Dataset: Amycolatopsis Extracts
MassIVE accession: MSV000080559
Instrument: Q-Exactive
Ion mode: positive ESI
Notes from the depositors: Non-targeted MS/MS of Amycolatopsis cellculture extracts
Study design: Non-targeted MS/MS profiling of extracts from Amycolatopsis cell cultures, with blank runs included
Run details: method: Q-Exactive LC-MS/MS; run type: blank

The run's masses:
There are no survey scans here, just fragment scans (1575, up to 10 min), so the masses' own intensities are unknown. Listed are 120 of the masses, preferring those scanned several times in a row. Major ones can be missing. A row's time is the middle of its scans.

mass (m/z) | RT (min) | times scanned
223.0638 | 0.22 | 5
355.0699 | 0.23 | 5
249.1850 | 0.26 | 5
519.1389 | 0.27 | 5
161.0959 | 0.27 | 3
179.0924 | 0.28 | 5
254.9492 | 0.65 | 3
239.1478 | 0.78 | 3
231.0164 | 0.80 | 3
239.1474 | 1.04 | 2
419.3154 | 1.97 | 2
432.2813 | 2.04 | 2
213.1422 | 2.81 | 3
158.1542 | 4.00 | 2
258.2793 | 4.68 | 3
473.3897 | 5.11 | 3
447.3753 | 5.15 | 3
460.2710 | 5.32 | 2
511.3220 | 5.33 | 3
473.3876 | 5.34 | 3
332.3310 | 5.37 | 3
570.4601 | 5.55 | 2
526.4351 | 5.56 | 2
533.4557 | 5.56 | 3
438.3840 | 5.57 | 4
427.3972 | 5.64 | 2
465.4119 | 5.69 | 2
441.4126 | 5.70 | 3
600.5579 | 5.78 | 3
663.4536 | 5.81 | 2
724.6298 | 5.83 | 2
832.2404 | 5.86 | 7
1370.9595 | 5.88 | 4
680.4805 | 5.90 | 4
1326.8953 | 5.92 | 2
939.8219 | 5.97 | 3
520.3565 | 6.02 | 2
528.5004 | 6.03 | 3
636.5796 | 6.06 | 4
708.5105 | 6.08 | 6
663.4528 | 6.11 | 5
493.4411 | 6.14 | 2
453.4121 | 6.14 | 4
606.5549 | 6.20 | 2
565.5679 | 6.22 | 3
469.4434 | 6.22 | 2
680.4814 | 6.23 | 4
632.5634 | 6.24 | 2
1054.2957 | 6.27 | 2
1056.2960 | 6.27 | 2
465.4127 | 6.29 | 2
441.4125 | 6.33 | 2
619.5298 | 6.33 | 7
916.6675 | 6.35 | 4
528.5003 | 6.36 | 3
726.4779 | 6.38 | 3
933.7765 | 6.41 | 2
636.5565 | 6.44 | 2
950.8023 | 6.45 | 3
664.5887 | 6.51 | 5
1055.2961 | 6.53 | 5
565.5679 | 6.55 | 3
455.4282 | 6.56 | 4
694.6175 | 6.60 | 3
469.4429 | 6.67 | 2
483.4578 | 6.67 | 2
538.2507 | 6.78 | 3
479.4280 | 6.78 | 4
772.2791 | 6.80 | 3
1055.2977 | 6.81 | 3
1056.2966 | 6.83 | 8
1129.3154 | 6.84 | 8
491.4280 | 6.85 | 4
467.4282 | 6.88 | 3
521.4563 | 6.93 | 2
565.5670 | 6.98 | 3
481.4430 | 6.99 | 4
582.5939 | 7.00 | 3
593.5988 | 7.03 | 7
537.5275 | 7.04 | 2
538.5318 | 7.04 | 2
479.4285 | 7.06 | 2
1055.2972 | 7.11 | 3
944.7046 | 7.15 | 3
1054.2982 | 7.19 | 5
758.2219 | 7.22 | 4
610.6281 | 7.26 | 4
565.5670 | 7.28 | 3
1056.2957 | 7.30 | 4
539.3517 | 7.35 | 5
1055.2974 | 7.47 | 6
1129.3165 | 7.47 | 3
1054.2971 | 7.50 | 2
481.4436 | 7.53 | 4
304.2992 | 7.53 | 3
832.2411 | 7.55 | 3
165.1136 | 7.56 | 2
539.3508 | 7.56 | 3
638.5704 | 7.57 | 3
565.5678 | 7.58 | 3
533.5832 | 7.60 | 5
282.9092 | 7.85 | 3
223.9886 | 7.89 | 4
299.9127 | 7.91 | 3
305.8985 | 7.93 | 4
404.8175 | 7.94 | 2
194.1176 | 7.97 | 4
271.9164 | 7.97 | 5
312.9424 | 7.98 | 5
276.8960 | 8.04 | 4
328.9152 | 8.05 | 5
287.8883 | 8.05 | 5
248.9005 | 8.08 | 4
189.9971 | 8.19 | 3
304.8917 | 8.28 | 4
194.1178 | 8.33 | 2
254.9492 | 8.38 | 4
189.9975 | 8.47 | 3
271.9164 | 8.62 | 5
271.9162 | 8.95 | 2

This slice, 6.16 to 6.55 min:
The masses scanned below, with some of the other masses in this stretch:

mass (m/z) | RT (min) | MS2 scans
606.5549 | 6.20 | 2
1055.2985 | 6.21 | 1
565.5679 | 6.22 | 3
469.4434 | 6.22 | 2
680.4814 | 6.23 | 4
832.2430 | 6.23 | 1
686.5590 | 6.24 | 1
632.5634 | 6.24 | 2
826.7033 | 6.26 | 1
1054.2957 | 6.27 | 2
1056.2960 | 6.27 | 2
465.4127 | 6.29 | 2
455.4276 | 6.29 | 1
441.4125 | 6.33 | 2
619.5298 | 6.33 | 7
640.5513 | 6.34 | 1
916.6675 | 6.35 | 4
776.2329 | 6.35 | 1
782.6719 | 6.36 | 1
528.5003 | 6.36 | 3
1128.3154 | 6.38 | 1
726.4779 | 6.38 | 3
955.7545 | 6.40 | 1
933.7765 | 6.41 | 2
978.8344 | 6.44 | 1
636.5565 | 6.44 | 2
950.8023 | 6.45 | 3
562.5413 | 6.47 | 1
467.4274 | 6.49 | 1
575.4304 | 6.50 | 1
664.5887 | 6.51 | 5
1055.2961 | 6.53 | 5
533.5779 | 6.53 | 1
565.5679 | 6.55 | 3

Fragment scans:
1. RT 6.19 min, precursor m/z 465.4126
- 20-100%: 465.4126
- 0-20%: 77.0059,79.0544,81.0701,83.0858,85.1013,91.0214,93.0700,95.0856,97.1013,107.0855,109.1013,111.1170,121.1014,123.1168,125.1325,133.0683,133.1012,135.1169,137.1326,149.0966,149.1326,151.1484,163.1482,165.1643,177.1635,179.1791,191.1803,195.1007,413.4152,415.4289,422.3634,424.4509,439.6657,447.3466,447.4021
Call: Tentative composition C26H57O6+. This ion alone may not settle the call. Estimated probability 0.50.
Peaks:
  m/z 79.0544 C6H7+
  m/z 81.0701 C6H9+
  m/z 83.0858 C6H11+
  m/z 85.1013 C6H13+
  m/z 93.0700 C7H9+
  m/z 95.0856 C7H11+
  m/z 97.1013 C7H13+
  m/z 107.0855 C8H11+
  m/z 109.1013 C8H13+
  m/z 111.1170 C8H15+
  m/z 121.1014 C9H13+
  m/z 123.1168 C9H15+
  m/z 125.1325 C9H17+
  m/z 133.1012 C10H13+
  m/z 135.1169 C10H15+
  m/z 137.1326 C10H17+
  m/z 149.0966 C10H13O+
  m/z 149.1326 C11H17+
  m/z 151.1484 C11H19+
  m/z 163.1482 C12H19+
  m/z 165.1643 C12H21+
  m/z 177.1635 C13H21+
  m/z 179.1791 C13H23+
  m/z 191.1803 C14H23+
  m/z 447.4021 C26H55O5+ loss of H2O
  m/z 465.4126 C26H57O6+ (precursor)

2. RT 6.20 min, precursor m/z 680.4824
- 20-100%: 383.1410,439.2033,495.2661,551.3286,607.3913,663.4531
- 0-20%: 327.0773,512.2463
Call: Likely Tris(2,4-di-tert-butylphenyl)phosphate, CC(C)(C)c1ccc(OP(=O)(Oc2ccc(C(C)(C)C)cc2C(C)(C)C)Oc2ccc(C(C)(C)C)cc2C(C)(C)C)c(C(C)(C)C)c1 (C42H63O4P, [M+NH4]+). Estimated probability 0.84. Class: Organic phosphoric acids and derivatives.
Structure candidates for C42H63O4P [M+NH4]+, most likely first:
  Tris(2,4-di-tert-butylphenyl)phosphate, CC(C)(C)c1ccc(OP(=O)(Oc2ccc(C(C)(C)C)cc2C(C)(C)C)Oc2ccc(C(C)(C)C)cc2C(C)(C)C)c(C(C)(C)C)c1 0.84
  not listed 0.16
Peaks:
  m/z 327.0773 C18H16O4P+
  m/z 383.1410 C22H24O4P+
  m/z 439.2033 C26H32O4P+
  m/z 495.2661 C30H40O4P+
  m/z 551.3286 C34H48O4P+
  m/z 607.3913 C38H56O4P+ loss of C4H11N
  m/z 663.4531 C42H64O4P+ loss of NH3

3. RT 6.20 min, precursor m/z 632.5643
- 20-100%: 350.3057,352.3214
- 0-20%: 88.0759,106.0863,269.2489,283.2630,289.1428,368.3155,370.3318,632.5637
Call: Likely formula C40H73NO4 ([M+H]+, ion C40H74NO4+). Estimated probability 0.99.
Structure candidates for C40H73NO4 [M+H]+, most likely first:
  CCCCCC=CCC=CCCCCCCCC(=O)N(CCO)CCOC(=O)CCCCCCCC=CCCCCCCCC (in silico) 0.08
  CCCCCC=CCC=CCCCCCCCC(=O)OCCNCCOC(=O)CCCCCCCC=CCCCCCCCC (in silico) 0.05
  not listed 0.87
Peaks:
  m/z 88.0759 C4H10NO+
  m/z 106.0863 C4H12NO2+
  m/z 269.2489 C17H33O2+
  m/z 283.2630 C18H35O2+
  m/z 350.3057 C22H40NO2+
  m/z 352.3214 C22H42NO2+
  m/z 368.3155 C22H42NO3+
  m/z 370.3318 C22H44NO3+
  m/z 632.5637 C40H74NO4+ (precursor)

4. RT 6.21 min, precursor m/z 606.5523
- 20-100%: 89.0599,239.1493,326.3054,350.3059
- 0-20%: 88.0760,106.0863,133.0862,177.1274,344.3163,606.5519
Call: By mass alone: 106.0863 C4H12NO2+, 89.0599 C4H9O2+, 88.0760 C4H10NO+.

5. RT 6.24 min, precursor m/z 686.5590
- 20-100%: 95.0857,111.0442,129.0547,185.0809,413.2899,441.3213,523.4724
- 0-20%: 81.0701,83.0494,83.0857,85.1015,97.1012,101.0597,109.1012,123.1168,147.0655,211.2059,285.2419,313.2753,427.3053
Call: Tentative composition C39H76NO8+.
Peaks:
  m/z 81.0701 C6H9+
  m/z 83.0494 C5H7O+
  m/z 83.0857 C6H11+
  m/z 85.1015 C6H13+
  m/z 95.0857 C7H11+
  m/z 97.1012 C7H13+
  m/z 101.0597 C5H9O2+
  m/z 109.1012 C8H13+
  m/z 111.0442 C6H7O2+
  m/z 123.1168 C9H15+
  m/z 129.0547 C6H9O3+
  m/z 147.0655 C6H11O4+
  m/z 185.0809 C9H13O4+
  m/z 211.2059 C14H27O+
  m/z 285.2419 C17H33O3+
  m/z 313.2753 C19H37O3+
  m/z 413.2899 C23H41O6+
  m/z 427.3053 C24H43O6+
  m/z 441.3213 C25H45O6+
  m/z 523.4724 C33H63O4+

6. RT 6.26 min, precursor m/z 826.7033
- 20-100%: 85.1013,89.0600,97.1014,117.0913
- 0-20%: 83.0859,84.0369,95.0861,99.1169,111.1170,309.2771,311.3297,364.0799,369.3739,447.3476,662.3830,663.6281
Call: By mass alone: 111.1170 C8H15+, 99.1169 C7H15+, 97.1014 C7H13+, 95.0861 C7H11+, 89.0600 C4H9O2+, 85.1013 C6H13+, 83.0859 C6H11+.

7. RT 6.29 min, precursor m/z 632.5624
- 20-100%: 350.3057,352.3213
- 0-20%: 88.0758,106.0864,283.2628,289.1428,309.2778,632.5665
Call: Likely formula C40H73NO4 ([M+H]+, ion C40H74NO4+). Estimated probability 0.99.
Structure candidates for C40H73NO4 [M+H]+, most likely first:
  CCCCCC=CCC=CCCCCCCCC(=O)N(CCO)CCOC(=O)CCCCCCCC=CCCCCCCCC (in silico) 0.08
  CCCCCC=CCC=CCCCCCCCC(=O)OCCNCCOC(=O)CCCCCCCC=CCCCCCCCC (in silico) 0.05
  not listed 0.87
Peaks:
  m/z 88.0758 C4H10NO+
  m/z 106.0864 C4H12NO2+
  m/z 283.2628 C18H35O2+
  m/z 309.2778 C20H37O2+
  m/z 350.3057 C22H40NO2+
  m/z 352.3213 C22H42NO2+
  m/z 632.5665 C40H74NO4+ (precursor)

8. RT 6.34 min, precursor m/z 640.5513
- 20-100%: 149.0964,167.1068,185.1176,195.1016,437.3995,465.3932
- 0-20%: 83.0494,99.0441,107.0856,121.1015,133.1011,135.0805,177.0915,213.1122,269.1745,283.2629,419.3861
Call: Likely formula C38H70O6 ([M+NH4]+, ion C38H74NO6+). Estimated probability 0.97.
Peaks:
  m/z 83.0494 C5H7O+
  m/z 99.0441 C5H7O2+
  m/z 107.0856 C8H11+
  m/z 121.1015 C9H13+
  m/z 133.1011 C10H13+
  m/z 135.0805 C9H11O+
  m/z 149.0964 C10H13O+
  m/z 167.1068 C10H15O2+
  m/z 177.0915 C11H13O2+
  m/z 185.1176 C10H17O3+
  m/z 195.1016 C11H15O3+
  m/z 213.1122 C11H17O4+
  m/z 269.1745 C15H25O4+
  m/z 283.2629 C18H35O2+
  m/z 419.3861 C28H51O2+
  m/z 437.3995 C28H53O3+
  m/z 465.3932 C29H53O4+

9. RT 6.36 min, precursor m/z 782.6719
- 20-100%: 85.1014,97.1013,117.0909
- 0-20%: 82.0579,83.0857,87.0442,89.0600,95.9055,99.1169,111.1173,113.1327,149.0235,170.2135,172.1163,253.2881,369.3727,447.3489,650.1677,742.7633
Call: By mass alone: 113.1327 C8H17+, 111.1173 C8H15+, 99.1169 C7H15+, 97.1013 C7H13+, 89.0600 C4H9O2+, 87.0442 C4H7O2+, 85.1014 C6H13+, 83.0857 C6H11+.

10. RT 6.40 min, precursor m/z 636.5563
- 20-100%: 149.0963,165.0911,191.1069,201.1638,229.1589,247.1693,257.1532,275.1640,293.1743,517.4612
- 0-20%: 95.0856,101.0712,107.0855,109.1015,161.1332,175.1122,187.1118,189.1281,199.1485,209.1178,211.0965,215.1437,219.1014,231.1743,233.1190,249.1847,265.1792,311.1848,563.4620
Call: Likely formula C39H70O5 ([M+NH4]+, ion C39H74NO5+). Estimated probability 0.98.
Peaks:
  m/z 95.0856 C7H11+
  m/z 107.0855 C8H11+
  m/z 109.1015 C8H13+
  m/z 149.0963 C10H13O+
  m/z 161.1332 C12H17+
  m/z 165.0911 C10H13O2+
  m/z 175.1122 C12H15O+
  m/z 187.1118 C13H15O+
  m/z 189.1281 C13H17O+
  m/z 191.1069 C12H15O2+
  m/z 199.1485 C15H19+
  m/z 201.1638 C15H21+
  m/z 209.1178 C12H17O3+
  m/z 211.0965 C11H15O4+
  m/z 215.1437 C15H19O+
  m/z 219.1014 C13H15O3+
  m/z 229.1589 C16H21O+
  m/z 231.1743 C16H23O+
  m/z 233.1190 C14H17O3+
  m/z 247.1693 C16H23O2+
  m/z 249.1847 C16H25O2+
  m/z 257.1532 C17H21O2+
  m/z 265.1792 C16H25O3+
  m/z 275.1640 C17H23O3+
  m/z 293.1743 C17H25O4+
  m/z 311.1848 C17H27O5+
  m/z 517.4612 C34H61O3+

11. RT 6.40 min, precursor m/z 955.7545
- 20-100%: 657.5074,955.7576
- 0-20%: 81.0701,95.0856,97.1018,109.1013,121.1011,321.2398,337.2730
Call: Tentative composition C57H104NaO9+.
Peaks:
  m/z 81.0701 C6H9+
  m/z 95.0856 C7H11+
  m/z 97.1018 C7H13+
  m/z 109.1013 C8H13+
  m/z 121.1011 C9H13+
  m/z 321.2398 C18H34NaO3+
  m/z 955.7576 C57H104NaO9+ (precursor)

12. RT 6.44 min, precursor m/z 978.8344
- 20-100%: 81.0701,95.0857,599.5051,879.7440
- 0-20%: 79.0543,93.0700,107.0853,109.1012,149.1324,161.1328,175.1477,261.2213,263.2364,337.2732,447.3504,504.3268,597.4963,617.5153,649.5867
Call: By mass alone: 109.1012 C8H13+, 107.0853 C8H11+, 95.0857 C7H11+, 93.0700 C7H9+, 81.0701 C6H9+.

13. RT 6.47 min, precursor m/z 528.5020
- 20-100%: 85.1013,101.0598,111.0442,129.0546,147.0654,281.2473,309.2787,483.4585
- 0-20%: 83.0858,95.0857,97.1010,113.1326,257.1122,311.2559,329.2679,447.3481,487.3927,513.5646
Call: Likely formula C32H62O4 ([M+NH4]+, ion C32H66NO4+). Estimated probability 0.98.
Peaks:
  m/z 83.0858 C6H11+
  m/z 85.1013 C6H13+
  m/z 95.0857 C7H11+
  m/z 97.1010 C7H13+
  m/z 101.0598 C5H9O2+
  m/z 111.0442 C6H7O2+
  m/z 113.1326 C8H17+
  m/z 129.0546 C6H9O3+
  m/z 147.0654 C6H11O4+
  m/z 281.2473 C18H33O2+
  m/z 329.2679 C19H37O4+

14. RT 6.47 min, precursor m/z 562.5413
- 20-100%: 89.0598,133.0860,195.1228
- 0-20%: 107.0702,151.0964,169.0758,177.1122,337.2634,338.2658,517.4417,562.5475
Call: By mass alone: 107.0702 C4H11O3+, 89.0598 C4H9O2+.

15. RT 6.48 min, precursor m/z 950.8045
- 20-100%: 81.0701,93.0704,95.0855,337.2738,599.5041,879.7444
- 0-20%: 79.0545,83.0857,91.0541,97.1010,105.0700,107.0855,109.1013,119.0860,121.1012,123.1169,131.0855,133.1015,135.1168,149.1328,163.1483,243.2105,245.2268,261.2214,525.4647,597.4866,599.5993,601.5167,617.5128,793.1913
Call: Tentative composition C57H108NO9+. Estimated probability 0.75.
Peaks:
  m/z 79.0545 C6H7+
  m/z 81.0701 C6H9+
  m/z 83.0857 C6H11+
  m/z 91.0541 C7H7+
  m/z 93.0704 C7H9+
  m/z 95.0855 C7H11+
  m/z 97.1010 C7H13+
  m/z 105.0700 C8H9+
  m/z 107.0855 C8H11+
  m/z 109.1013 C8H13+
  m/z 119.0860 C9H11+
  m/z 121.1012 C9H13+
  m/z 123.1169 C9H15+
  m/z 131.0855 C10H11+
  m/z 133.1015 C10H13+
  m/z 135.1168 C10H15+
  m/z 149.1328 C11H17+
  m/z 163.1483 C12H19+
  m/z 243.2105 C18H27+
  m/z 245.2268 C18H29+
  m/z 261.2214 C18H29O+
  m/z 337.2738 C21H37O3+
  m/z 599.5993 C38H79O4+
  m/z 601.5167 C39H69O4+
  m/z 617.5128 C39H69O5+
  m/z 879.7444 C57H99O6+

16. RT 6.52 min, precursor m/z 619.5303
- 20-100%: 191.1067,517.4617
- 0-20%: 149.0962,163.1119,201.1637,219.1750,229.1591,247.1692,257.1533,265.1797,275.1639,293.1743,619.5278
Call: Tentative composition C39H71O5+. This ion alone may not settle the call. Estimated probability 0.69.
Peaks:
  m/z 149.0962 C10H13O+
  m/z 163.1119 C11H15O+
  m/z 191.1067 C12H15O2+
  m/z 201.1637 C15H21+
  m/z 219.1750 C15H23O+
  m/z 229.1591 C16H21O+
  m/z 247.1692 C16H23O2+
  m/z 257.1533 C17H21O2+
  m/z 265.1797 C16H25O3+
  m/z 275.1639 C17H23O3+
  m/z 293.1743 C17H25O4+
  m/z 517.4617 C34H61O3+
  m/z 619.5278 C39H71O5+ (precursor)

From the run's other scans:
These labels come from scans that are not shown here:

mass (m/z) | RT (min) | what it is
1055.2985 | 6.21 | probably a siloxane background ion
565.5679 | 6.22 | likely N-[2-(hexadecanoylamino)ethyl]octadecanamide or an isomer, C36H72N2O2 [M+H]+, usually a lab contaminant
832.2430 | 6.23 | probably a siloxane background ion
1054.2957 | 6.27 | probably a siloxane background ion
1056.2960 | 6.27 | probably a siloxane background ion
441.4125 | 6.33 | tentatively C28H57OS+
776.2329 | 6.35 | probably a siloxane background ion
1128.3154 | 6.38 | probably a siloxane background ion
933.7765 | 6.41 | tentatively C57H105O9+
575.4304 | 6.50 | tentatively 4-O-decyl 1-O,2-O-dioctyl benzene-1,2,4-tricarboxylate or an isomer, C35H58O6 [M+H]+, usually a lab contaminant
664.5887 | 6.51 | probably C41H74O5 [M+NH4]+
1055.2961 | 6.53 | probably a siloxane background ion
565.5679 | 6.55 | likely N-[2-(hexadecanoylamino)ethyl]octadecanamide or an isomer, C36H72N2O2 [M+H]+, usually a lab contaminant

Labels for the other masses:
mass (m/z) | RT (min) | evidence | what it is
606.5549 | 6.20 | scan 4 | no label
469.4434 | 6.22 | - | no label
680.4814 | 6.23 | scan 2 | likely Tris(2,4-di-tert-butylphenyl)phosphate, C42H63O4P [M+NH4]+, usually a lab contaminant
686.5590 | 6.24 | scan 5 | tentatively C39H76NO8+
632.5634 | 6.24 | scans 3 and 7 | probably C40H73NO4 [M+H]+
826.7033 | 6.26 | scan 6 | no label
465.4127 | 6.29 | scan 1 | tentatively C26H57O6+
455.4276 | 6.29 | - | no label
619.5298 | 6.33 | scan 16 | tentatively C39H71O5+
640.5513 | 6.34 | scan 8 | probably C38H70O6 [M+NH4]+
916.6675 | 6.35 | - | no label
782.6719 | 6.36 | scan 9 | no label
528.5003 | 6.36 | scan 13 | probably C32H62O4 [M+NH4]+
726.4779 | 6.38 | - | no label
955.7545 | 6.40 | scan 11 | tentatively C57H104NaO9+
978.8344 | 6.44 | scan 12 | no label
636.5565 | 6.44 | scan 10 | probably C39H70O5 [M+NH4]+
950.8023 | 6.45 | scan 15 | tentatively C57H108NO9+
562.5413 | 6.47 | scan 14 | no label
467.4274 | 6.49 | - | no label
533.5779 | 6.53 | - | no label